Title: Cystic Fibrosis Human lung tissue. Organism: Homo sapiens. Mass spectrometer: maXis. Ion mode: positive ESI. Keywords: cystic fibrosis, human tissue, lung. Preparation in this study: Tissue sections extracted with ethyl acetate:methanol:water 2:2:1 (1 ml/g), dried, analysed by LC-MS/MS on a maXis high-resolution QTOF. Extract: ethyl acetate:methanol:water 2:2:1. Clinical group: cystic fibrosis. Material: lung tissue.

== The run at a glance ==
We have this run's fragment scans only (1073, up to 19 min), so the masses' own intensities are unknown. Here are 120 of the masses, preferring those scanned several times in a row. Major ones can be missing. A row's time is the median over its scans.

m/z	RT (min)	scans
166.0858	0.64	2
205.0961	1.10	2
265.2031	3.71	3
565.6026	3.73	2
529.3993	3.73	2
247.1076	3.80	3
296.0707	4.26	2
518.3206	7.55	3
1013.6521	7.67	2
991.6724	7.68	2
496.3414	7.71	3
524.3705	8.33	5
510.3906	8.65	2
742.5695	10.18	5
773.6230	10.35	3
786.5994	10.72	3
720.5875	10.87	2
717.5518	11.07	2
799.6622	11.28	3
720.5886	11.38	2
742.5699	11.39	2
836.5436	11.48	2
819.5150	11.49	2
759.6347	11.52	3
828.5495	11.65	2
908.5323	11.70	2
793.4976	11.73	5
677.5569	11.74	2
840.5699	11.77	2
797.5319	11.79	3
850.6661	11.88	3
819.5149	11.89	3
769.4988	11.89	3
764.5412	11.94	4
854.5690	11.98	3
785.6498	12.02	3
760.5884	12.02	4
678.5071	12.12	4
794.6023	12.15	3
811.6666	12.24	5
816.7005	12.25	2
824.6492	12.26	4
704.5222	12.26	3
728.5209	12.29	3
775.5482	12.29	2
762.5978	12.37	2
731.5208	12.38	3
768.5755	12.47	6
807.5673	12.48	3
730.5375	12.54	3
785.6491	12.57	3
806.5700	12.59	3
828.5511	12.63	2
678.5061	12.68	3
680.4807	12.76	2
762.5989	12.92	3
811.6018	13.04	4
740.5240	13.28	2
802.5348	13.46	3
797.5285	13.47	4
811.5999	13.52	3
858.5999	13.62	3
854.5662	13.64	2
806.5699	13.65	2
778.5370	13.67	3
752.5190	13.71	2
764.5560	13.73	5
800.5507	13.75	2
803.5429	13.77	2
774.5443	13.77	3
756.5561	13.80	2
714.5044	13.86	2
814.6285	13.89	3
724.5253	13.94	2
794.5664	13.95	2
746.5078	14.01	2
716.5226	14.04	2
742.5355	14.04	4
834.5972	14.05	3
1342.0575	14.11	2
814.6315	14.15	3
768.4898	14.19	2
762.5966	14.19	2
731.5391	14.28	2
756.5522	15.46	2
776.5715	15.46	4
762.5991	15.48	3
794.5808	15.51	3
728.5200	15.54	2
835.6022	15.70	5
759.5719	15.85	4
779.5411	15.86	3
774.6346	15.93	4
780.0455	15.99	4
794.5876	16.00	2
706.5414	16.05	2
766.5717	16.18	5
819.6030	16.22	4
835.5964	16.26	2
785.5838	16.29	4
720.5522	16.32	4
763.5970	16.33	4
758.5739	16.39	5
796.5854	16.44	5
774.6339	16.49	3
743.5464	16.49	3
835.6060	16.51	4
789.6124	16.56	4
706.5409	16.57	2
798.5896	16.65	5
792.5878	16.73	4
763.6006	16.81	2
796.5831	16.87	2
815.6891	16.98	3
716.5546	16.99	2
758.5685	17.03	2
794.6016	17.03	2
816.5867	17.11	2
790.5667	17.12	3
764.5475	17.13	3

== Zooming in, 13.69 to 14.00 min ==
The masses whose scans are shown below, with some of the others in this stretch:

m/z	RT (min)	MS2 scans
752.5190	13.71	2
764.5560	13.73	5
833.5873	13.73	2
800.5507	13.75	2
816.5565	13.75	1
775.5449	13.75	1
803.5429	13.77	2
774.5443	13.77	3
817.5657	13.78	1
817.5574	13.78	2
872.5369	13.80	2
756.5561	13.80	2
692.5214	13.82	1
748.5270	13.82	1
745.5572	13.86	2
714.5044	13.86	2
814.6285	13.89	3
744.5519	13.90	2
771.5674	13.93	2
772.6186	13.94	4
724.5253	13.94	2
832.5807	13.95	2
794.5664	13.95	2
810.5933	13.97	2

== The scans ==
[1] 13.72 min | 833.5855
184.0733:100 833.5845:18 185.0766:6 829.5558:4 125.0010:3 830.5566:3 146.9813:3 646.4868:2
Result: Probably PC 40:7, C48H82NO8P, as [M+H]+. What was isolated is the M+1 isotope of that ion.

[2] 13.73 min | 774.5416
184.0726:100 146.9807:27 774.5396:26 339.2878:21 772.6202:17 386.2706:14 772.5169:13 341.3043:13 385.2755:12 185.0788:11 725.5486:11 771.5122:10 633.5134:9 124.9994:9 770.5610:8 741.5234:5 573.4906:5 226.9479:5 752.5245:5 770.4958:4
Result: Tentative composition C45H77NO7P+.
Fragment ions:
- 774.5396 precursor
- 573.4906 C37H65O4+
- 385.2755 C25H37O3+
- 341.3043 C21H41O3+
- 339.2878 C21H39O3+

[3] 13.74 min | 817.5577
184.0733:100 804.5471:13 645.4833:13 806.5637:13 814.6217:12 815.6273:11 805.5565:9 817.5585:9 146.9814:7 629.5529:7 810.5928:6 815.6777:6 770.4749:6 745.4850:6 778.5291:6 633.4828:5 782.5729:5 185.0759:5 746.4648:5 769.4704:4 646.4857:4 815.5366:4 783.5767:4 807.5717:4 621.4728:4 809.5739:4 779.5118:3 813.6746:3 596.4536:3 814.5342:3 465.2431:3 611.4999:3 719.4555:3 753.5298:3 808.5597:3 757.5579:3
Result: Tentative composition C47H79NO8P+.

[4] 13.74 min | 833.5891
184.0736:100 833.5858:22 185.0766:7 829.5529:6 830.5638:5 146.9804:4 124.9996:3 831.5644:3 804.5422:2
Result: Probably PC 40:7, C48H82NO8P, as [M+H]+. What was isolated is the M+1 isotope of that ion.

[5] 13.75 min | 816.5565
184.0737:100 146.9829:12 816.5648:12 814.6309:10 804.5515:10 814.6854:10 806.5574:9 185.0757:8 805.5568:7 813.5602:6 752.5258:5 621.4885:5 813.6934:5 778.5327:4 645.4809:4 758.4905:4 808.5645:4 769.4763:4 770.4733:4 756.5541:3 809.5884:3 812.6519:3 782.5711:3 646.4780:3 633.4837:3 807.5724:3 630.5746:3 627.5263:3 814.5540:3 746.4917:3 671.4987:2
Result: Tentative composition C47H79NO8P+.
Fragment ions:
- 778.5327 C44H77NO8P+ loss of C3H2
- 752.5258 C42H75NO8P+ loss of C5H4
- 645.4809 C36H70O7P+

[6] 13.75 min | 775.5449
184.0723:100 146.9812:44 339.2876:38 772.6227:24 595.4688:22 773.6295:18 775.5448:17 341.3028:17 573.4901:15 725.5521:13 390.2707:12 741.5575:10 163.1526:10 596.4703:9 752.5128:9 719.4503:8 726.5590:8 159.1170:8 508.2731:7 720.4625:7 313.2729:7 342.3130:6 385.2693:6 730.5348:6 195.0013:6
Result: Tentative composition C45H77NO7P+. What was isolated is the M+1 isotope of that ion.

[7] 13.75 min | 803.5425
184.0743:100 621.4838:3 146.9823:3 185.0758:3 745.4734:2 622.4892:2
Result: Tentative composition C46H77NO8P+. What was isolated is the M+1 isotope of that ion.

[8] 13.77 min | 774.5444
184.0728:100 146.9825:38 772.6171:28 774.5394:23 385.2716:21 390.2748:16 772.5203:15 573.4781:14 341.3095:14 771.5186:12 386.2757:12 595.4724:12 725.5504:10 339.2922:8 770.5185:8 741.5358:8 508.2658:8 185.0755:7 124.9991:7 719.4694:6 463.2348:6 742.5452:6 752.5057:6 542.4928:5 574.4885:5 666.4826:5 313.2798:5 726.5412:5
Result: Tentative composition C45H77NO7P+.
Fragment ions:
- 774.5394 precursor
- 542.4928 C36H64NO2+
- 390.2748 C20H41NO4P+

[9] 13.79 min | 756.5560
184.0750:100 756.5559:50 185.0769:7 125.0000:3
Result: Likely formula C42H78NO8P ([M+H]+, ion C42H79NO8P+). Likely class: Glycerophospholipids.

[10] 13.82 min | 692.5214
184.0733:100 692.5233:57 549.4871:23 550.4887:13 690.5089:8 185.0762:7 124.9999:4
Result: PC 29:0, C37H74NO8P, [M+H]+; phosphatidylcholine by its class-specific fragments.
Fragment ions:
- 692.5233 precursor
- 549.4871 C35H65O4+

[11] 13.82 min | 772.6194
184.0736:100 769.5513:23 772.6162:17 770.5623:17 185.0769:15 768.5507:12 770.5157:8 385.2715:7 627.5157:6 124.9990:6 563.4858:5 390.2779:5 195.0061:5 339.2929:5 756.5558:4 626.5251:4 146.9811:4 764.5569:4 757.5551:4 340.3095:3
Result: Likely formula C44H86NO7P ([M+H]+, ion C44H87NO7P+).
Fragment ions:
- 772.6162 precursor
- 626.5251 C37H73NO4P+

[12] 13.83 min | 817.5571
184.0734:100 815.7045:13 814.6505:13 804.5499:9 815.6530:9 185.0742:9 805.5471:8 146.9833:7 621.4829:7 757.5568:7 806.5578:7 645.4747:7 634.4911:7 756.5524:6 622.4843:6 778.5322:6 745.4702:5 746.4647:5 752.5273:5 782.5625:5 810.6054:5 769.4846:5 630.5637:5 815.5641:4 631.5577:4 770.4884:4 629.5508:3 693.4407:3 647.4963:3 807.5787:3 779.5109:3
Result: Tentative composition C47H79NO8P+.

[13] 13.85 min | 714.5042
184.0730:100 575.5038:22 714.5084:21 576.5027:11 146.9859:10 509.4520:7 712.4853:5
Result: Elutes with scan 10, and the two masses fit one molecule, C37H74NO8P, as [M+H]+ there and [M+Na]+ here. So this ion is probably C37H74NNaO8P+.
Fragment ions:
- 714.5084 precursor
- 576.5027 C36H66NO4+
- 575.5038 C35H68NaO4+

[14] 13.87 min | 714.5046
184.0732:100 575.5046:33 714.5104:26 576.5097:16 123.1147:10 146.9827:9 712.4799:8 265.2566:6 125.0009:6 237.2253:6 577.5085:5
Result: Appears at about the same time as scan 10, and the two masses fit one molecule, C37H74NO8P, as [M+H]+ there and [M+Na]+ here. The ion is then C37H74NNaO8P+.
Fragment ions:
- 714.5104 precursor
- 575.5046 C35H68NaO4+

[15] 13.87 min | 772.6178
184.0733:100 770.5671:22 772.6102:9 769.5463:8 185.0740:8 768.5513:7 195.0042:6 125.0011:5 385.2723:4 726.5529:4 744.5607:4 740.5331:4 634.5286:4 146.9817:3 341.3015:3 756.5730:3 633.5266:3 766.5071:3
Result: Likely formula C44H86NO7P ([M+H]+, ion C44H87NO7P+).
Fragment ions:
- 195.0042 C5H8O6P+

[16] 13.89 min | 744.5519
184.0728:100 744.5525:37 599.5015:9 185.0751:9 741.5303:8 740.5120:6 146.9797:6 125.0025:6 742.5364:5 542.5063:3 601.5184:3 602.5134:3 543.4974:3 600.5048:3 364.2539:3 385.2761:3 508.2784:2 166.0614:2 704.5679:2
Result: Likely formula C41H78NO8P ([M+H]+, ion C41H79NO8P+).

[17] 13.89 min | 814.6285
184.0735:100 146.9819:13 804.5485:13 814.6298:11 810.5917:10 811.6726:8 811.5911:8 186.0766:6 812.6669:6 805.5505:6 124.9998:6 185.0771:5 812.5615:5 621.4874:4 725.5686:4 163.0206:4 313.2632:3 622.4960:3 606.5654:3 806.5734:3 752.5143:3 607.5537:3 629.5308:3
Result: Likely formula C46H88NO8P ([M+H]+, ion C46H89NO8P+).
Fragment ions:
- 814.6298 precursor
- 725.5686 C46H78O4P+
- 621.4874 C34H70O7P+

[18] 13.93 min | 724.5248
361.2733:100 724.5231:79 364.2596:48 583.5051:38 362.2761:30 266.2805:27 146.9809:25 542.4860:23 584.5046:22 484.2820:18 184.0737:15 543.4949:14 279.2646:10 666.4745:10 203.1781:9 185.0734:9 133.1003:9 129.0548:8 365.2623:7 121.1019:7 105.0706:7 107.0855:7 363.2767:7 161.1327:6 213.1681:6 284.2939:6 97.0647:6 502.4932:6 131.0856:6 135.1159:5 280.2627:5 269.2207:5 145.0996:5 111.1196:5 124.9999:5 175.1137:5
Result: Ion formula C41H75NO7P+; adduct and structure open.
Fragment ions:
- 724.5231 precursor
- 584.5046 C38H66NO3+
- 583.5051 C39H67O3+
- 502.4932 C34H64NO+
- 484.2820 C25H43NO6P+
- 364.2596 C18H39NO4P+
- 361.2733 C23H37O3+
- 284.2939 C18H38NO+
- 280.2627 C18H34NO+
- 203.1781 C15H23+
- 161.1327 C12H17+
- 145.0996 C11H13+
- 135.1159 C10H15+
- 133.1003 C10H13+
- 131.0856 C10H11+
- 129.0548 C6H9O3+
- 121.1019 C9H13+
- 107.0855 C8H11+
- 105.0706 C8H9+
- 97.0647 C6H9O+

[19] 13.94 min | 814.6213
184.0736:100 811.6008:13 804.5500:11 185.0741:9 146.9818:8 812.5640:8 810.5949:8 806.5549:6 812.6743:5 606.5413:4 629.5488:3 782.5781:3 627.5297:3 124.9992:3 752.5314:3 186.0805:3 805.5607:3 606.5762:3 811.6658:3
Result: Likely formula C46H88NO8P ([M+H]+, ion C46H89NO8P+).

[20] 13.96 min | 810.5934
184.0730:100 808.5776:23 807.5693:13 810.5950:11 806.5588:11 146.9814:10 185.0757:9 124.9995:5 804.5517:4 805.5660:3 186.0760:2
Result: Likely formula C46H84NO8P ([M+H]+, ion C46H85NO8P+).

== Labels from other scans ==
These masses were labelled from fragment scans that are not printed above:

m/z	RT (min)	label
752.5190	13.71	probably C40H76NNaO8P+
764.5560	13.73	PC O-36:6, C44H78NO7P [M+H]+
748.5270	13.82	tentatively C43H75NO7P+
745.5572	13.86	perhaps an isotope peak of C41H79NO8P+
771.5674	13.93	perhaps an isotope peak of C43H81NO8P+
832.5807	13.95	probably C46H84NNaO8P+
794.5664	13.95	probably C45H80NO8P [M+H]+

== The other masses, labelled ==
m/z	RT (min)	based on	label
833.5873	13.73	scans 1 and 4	perhaps an isotope peak of C48H83NO8P+
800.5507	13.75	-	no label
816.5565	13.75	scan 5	tentatively C47H79NO8P+
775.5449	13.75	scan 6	perhaps an isotope peak of C45H77NO7P+
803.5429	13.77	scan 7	perhaps an isotope peak of C46H77NO8P+
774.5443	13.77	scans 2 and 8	tentatively C45H77NO7P+
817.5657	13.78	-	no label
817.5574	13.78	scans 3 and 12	perhaps an isotope peak of C47H79NO8P+
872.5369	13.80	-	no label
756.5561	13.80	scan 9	probably C42H78NO8P [M+H]+
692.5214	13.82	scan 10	PC 29:0, C37H74NO8P [M+H]+
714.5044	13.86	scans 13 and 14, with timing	probably [M+Na]+ of the molecule that gives 692.5214 (PC 29:0)
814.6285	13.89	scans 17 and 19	probably C46H88NO8P [M+H]+
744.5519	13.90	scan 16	probably C41H78NO8P [M+H]+
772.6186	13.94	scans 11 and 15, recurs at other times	probably C44H86NO7P [M+H]+ (perhaps background, or a peak's tail)
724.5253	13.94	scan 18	C41H75NO7P+
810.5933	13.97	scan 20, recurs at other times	probably C46H84NO8P [M+H]+ (perhaps background, or a peak's tail)

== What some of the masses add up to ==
- At 13.82 min, 2 masses probably come from one molecule, PC 29:0 (C37H74NO8P): 692.5214 [M+H]+ and 714.5044 [M+Na]+.